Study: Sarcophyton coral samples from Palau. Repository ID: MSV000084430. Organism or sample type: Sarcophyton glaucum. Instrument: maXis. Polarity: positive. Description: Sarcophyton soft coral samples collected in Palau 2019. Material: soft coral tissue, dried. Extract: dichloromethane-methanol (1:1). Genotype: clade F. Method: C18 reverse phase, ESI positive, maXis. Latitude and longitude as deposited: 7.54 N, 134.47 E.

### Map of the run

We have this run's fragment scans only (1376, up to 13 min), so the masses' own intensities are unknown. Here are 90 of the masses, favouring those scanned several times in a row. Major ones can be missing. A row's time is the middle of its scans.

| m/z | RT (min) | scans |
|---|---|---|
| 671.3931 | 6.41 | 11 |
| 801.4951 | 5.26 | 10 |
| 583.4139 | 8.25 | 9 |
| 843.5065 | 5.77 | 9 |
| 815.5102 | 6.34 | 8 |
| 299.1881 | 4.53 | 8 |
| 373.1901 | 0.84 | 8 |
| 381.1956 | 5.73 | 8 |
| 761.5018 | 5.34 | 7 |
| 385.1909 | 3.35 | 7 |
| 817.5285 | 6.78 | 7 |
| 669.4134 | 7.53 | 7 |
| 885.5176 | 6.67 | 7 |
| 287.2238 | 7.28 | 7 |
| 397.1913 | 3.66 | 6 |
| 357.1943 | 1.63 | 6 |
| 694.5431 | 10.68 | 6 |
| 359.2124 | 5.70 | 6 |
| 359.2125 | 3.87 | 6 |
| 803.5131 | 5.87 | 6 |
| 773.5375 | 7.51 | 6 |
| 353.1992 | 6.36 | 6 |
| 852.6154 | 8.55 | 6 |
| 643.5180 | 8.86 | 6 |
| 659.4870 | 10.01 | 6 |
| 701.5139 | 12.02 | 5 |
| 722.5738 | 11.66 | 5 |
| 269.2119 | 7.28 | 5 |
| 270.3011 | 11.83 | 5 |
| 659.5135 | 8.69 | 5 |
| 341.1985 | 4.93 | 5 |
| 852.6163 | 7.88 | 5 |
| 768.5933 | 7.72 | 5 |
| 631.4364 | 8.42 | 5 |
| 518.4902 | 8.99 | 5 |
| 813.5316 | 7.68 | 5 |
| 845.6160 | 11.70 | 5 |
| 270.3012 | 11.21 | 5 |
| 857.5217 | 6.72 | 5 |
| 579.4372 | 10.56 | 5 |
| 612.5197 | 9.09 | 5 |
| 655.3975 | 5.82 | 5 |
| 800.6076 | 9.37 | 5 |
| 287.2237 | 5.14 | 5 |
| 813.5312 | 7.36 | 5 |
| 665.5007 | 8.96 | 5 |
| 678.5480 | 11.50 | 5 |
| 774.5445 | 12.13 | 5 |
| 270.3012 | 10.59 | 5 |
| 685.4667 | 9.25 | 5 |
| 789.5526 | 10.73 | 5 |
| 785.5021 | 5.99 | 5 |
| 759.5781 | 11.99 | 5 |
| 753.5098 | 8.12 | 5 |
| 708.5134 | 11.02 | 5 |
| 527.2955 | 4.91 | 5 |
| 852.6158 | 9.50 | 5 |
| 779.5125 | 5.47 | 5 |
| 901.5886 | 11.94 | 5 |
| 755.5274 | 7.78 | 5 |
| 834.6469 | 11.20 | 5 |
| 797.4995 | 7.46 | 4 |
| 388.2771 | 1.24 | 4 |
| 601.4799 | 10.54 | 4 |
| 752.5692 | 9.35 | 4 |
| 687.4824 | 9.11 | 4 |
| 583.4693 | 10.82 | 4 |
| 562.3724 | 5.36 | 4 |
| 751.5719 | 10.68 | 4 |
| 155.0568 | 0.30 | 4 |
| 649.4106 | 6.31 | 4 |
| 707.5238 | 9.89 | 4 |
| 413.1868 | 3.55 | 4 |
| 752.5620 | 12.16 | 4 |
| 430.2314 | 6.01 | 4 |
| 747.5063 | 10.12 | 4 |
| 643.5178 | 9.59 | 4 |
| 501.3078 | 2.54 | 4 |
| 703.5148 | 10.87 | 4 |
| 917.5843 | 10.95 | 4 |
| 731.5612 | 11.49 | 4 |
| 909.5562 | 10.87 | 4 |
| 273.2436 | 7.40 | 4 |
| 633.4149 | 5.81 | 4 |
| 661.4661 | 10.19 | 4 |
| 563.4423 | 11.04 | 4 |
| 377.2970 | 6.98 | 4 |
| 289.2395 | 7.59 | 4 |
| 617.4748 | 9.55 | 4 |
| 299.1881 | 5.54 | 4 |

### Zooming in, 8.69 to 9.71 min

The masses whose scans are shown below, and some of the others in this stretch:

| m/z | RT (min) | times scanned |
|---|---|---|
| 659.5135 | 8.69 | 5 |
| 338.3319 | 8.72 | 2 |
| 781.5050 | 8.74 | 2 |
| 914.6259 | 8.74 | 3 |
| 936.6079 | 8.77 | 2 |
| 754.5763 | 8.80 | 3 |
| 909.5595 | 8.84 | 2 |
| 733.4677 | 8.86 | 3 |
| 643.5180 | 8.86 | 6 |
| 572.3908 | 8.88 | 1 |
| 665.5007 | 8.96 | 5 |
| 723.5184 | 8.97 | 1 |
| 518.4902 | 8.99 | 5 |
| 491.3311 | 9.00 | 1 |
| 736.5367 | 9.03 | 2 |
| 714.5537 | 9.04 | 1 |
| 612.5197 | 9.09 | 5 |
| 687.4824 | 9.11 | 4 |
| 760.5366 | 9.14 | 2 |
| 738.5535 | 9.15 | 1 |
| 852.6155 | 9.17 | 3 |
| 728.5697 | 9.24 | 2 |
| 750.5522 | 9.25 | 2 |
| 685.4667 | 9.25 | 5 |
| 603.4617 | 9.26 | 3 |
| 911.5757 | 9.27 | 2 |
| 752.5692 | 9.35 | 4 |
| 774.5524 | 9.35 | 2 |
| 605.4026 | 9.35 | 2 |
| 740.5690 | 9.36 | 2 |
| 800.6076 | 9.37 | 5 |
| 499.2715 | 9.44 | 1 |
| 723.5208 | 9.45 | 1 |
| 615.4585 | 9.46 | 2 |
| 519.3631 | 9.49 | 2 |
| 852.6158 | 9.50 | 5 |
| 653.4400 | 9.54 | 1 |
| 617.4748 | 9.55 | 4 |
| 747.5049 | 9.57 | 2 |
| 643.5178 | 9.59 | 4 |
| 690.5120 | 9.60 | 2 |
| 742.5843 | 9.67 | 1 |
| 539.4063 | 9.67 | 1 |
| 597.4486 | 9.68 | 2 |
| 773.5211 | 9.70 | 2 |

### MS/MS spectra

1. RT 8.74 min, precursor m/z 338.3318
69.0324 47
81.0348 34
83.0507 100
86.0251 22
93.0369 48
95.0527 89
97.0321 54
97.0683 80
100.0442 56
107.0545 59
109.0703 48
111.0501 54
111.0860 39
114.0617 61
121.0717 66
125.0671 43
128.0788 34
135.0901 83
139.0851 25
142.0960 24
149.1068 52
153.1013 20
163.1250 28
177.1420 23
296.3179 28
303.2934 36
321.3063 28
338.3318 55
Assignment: Losses from the precursor: H2O + NH3 to 303.2934. Formula: undetermined. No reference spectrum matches.

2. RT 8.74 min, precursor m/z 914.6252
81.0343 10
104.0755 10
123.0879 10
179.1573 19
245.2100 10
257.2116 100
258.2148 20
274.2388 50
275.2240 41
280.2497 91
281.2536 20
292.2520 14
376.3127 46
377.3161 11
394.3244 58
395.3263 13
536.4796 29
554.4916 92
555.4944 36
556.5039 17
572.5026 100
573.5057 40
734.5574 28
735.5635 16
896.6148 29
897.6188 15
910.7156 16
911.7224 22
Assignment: Losses from the precursor: H2O to 896.6148. Formula: undetermined. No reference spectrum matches.

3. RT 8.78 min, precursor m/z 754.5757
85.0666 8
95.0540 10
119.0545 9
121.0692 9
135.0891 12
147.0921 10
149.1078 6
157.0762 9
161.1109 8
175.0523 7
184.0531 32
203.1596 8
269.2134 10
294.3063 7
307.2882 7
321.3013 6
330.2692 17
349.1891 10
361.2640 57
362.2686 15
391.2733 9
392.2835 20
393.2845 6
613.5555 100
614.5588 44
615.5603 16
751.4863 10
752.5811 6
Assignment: Ion formula probably C43H81NO7P+.
Peak assignments: m/z 613.5555 C41H73O3+; m/z 269.2134 C19H27N+•; m/z 175.0523 C7H12O3P+

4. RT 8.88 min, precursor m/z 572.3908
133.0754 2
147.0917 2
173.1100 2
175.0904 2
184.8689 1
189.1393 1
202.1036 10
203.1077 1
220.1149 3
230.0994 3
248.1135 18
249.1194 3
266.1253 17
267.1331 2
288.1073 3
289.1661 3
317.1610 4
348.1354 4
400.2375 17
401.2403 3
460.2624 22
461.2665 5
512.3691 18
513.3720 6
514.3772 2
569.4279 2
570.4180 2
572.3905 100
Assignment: Losses from the precursor: C2H4O2 to 512.3691. Fragments with one fitting formula: 147.0917 C9H11N2+, 133.0754 C8H9N2+. Formula: undetermined. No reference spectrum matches.

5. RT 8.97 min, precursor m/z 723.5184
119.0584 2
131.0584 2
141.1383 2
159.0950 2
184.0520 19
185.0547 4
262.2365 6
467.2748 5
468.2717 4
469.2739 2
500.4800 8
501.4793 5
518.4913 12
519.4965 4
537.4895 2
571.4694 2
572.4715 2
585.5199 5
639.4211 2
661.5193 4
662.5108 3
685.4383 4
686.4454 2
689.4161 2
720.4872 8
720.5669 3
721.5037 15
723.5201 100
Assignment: Fragments with one fitting formula: 141.1383 C8H17N2+. Formula candidates: C41H67N6O5+ 0.14. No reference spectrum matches.

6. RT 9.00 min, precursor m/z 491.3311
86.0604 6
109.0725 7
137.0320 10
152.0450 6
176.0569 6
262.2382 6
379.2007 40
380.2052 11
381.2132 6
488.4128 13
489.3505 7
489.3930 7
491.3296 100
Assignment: Fragments with one fitting formula: 152.0450 C6H6N3O2+, 86.0604 C4H8NO+. Formula: undetermined. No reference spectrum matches.

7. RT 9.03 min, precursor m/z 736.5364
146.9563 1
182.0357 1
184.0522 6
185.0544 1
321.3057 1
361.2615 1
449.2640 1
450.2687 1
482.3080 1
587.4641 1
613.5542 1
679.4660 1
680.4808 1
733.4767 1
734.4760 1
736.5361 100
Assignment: Likely the lipid HexCer 34:2;O3 (C40H75NO9, [M+Na]+). This ion alone may not settle the call.
Peak assignments: m/z 736.5361 C40H75NNaO9+ (precursor); m/z 587.4641 C35H64NaO5+; m/z 482.3080 C24H45NNaO7+; m/z 361.2615 C22H35NO3+•; m/z 184.0522 C12H8O2+•

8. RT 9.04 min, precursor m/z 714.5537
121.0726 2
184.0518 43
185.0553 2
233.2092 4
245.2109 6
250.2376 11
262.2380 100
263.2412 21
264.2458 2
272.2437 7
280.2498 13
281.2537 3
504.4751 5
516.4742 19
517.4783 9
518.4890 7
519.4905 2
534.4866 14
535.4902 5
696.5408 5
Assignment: Appears at about the same time as scan 7, and the two masses fit one molecule, C40H75NO9, as [M+Na]+ there and [M+H]+ here. Likely the lipid HexCer 34:2;O3 (C40H75NO9, [M+H]+).
Peak assignments: m/z 696.5408 C40H74NO8+ loss of H2O; m/z 534.4866 C34H64NO3+; m/z 262.2380 C14H32NO3+; m/z 245.2109 C14H29O3+; m/z 184.0518 C12H8O2+•

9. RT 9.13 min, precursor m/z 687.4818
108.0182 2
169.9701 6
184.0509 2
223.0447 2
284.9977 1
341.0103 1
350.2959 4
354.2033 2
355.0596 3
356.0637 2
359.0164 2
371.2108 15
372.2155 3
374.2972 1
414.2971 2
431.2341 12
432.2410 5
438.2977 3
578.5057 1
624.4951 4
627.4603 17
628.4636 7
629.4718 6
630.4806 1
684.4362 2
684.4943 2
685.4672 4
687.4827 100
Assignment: Ion formula probably C39H68NaO8+.

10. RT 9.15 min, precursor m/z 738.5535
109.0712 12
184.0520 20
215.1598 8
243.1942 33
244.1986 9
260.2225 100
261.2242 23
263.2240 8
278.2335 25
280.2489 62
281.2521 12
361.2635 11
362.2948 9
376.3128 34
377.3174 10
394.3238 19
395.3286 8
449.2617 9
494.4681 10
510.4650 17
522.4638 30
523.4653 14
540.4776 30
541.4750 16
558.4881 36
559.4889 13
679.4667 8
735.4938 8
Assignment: Losses from the precursor: C6H12O6 to 558.4881. Formula: undetermined. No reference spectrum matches.

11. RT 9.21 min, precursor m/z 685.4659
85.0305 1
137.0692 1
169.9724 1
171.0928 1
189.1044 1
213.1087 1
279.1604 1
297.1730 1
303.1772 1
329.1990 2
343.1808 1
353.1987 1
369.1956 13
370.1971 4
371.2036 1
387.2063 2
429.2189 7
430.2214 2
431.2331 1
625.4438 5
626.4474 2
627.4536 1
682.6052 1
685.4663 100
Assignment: Ion formula probably C39H66NaO8+. This scan alone may not settle the call.

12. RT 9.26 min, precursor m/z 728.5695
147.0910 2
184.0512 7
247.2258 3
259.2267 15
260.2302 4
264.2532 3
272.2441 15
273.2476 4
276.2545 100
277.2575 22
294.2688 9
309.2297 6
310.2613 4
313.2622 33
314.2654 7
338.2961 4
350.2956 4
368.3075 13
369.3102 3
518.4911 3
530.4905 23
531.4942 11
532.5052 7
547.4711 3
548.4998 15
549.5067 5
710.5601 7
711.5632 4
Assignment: Ion formula probably C41H78NO9+. This scan alone may not settle the call.

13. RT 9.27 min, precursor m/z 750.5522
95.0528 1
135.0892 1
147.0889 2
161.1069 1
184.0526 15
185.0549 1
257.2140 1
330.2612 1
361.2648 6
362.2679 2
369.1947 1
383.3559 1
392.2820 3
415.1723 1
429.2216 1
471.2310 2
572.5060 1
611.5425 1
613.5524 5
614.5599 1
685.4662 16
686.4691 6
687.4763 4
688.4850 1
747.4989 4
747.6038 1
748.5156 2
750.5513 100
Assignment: Ion formula probably C41H77NNaO9+. This ion alone may not settle the call.

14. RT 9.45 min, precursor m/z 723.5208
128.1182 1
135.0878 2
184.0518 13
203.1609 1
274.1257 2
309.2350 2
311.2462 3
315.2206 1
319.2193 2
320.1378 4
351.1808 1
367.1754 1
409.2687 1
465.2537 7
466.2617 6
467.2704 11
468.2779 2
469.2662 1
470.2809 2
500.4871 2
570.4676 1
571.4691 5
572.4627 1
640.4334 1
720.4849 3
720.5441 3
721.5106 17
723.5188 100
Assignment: Fragments with one fitting formula: 128.1182 C6H14N3+. Formula: undetermined. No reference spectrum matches.

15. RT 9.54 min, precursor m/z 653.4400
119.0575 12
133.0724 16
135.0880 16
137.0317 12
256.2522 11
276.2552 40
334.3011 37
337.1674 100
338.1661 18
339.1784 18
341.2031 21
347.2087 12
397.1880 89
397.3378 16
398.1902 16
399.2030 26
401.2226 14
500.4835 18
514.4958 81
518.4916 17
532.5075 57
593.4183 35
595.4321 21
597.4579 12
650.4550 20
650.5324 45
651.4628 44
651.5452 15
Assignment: Losses from the precursor: C2H4O2 to 593.4183. Formula: undetermined. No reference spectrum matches.

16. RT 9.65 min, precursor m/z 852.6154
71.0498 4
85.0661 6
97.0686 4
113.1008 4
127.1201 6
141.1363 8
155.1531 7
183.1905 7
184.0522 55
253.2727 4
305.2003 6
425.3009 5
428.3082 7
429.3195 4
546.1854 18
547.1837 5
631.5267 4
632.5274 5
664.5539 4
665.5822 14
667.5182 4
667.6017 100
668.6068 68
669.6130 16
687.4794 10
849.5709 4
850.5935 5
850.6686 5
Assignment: Ion formula probably C48H87NO9P+.
Peak assignments: m/z 667.6017 C45H79O3+; m/z 665.5822 C38H82O6P+; m/z 71.0498 C4H7O+

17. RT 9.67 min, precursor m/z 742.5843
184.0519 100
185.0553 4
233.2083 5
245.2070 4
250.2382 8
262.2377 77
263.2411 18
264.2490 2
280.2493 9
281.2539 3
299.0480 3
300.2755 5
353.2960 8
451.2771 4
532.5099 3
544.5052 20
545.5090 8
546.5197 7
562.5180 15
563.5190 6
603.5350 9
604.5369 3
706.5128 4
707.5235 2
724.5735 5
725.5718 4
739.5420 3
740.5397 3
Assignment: Lipid HexCer 36:2;O3 (C42H79NO9, [M+H]+); chains and positions are not fixed.
Peak assignments: m/z 724.5735 C42H78NO8+ loss of H2O; m/z 603.5350 C39H71O4+; m/z 562.5180 C36H68NO3+; m/z 262.2377 C14H32NO3+; m/z 184.0519 C12H8O2+•

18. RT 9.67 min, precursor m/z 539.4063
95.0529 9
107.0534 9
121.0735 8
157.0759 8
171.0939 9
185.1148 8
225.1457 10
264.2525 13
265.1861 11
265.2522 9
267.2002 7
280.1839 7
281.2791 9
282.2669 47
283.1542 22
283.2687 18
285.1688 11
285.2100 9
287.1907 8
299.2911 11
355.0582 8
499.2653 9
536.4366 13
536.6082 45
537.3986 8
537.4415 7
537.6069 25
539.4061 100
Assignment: Fragments with one fitting formula: 157.0759 C10H9N2+. Formula: undetermined. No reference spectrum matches.

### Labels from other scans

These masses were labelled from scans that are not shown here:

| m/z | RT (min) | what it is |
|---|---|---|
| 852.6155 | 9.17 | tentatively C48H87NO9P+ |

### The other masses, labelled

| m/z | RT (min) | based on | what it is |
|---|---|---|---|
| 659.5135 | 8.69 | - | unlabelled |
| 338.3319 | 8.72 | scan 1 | unlabelled |
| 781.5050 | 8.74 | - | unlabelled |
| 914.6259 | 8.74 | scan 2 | unlabelled |
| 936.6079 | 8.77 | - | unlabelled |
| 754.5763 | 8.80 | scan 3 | tentatively C43H81NO7P+ |
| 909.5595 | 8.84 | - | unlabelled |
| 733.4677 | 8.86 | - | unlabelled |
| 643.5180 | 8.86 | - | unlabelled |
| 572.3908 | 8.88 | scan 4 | unlabelled |
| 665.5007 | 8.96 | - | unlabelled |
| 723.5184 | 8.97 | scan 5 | unlabelled |
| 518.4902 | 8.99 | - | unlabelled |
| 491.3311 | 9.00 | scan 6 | unlabelled |
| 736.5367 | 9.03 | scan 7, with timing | probably [M+Na]+ of the molecule that gives 714.5537 (likely HexCer 34:2;O3) |
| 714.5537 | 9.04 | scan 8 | likely HexCer 34:2;O3, C40H75NO9 [M+H]+ |
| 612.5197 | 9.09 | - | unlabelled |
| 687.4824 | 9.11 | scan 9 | tentatively C39H68NaO8+ |
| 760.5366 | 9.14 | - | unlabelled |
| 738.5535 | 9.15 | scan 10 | unlabelled |
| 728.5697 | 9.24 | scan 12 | tentatively C41H78NO9+ |
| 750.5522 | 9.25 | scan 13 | tentatively C41H77NNaO9+ |
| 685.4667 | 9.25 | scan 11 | tentatively C39H66NaO8+ |
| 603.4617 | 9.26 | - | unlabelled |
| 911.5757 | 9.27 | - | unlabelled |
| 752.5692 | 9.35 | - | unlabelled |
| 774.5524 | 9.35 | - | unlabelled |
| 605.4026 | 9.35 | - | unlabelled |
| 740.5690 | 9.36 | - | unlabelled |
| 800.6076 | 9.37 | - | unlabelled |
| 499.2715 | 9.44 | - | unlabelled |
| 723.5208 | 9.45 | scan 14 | unlabelled |
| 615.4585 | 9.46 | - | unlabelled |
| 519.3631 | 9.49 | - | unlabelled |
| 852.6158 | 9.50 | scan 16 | tentatively C48H87NO9P+ |
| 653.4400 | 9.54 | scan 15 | unlabelled |
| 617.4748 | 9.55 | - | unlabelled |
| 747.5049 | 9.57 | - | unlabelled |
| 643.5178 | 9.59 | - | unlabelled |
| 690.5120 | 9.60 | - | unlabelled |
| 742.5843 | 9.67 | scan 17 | HexCer 36:2;O3, C42H79NO9 [M+H]+ |
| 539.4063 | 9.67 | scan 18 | unlabelled |
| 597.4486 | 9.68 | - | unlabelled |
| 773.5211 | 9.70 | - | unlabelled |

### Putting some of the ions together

- At 9.04 min, 2 masses probably come from one molecule, likely HexCer 34:2;O3 (C40H75NO9): 714.5537 [M+H]+ and 736.5367 [M+Na]+.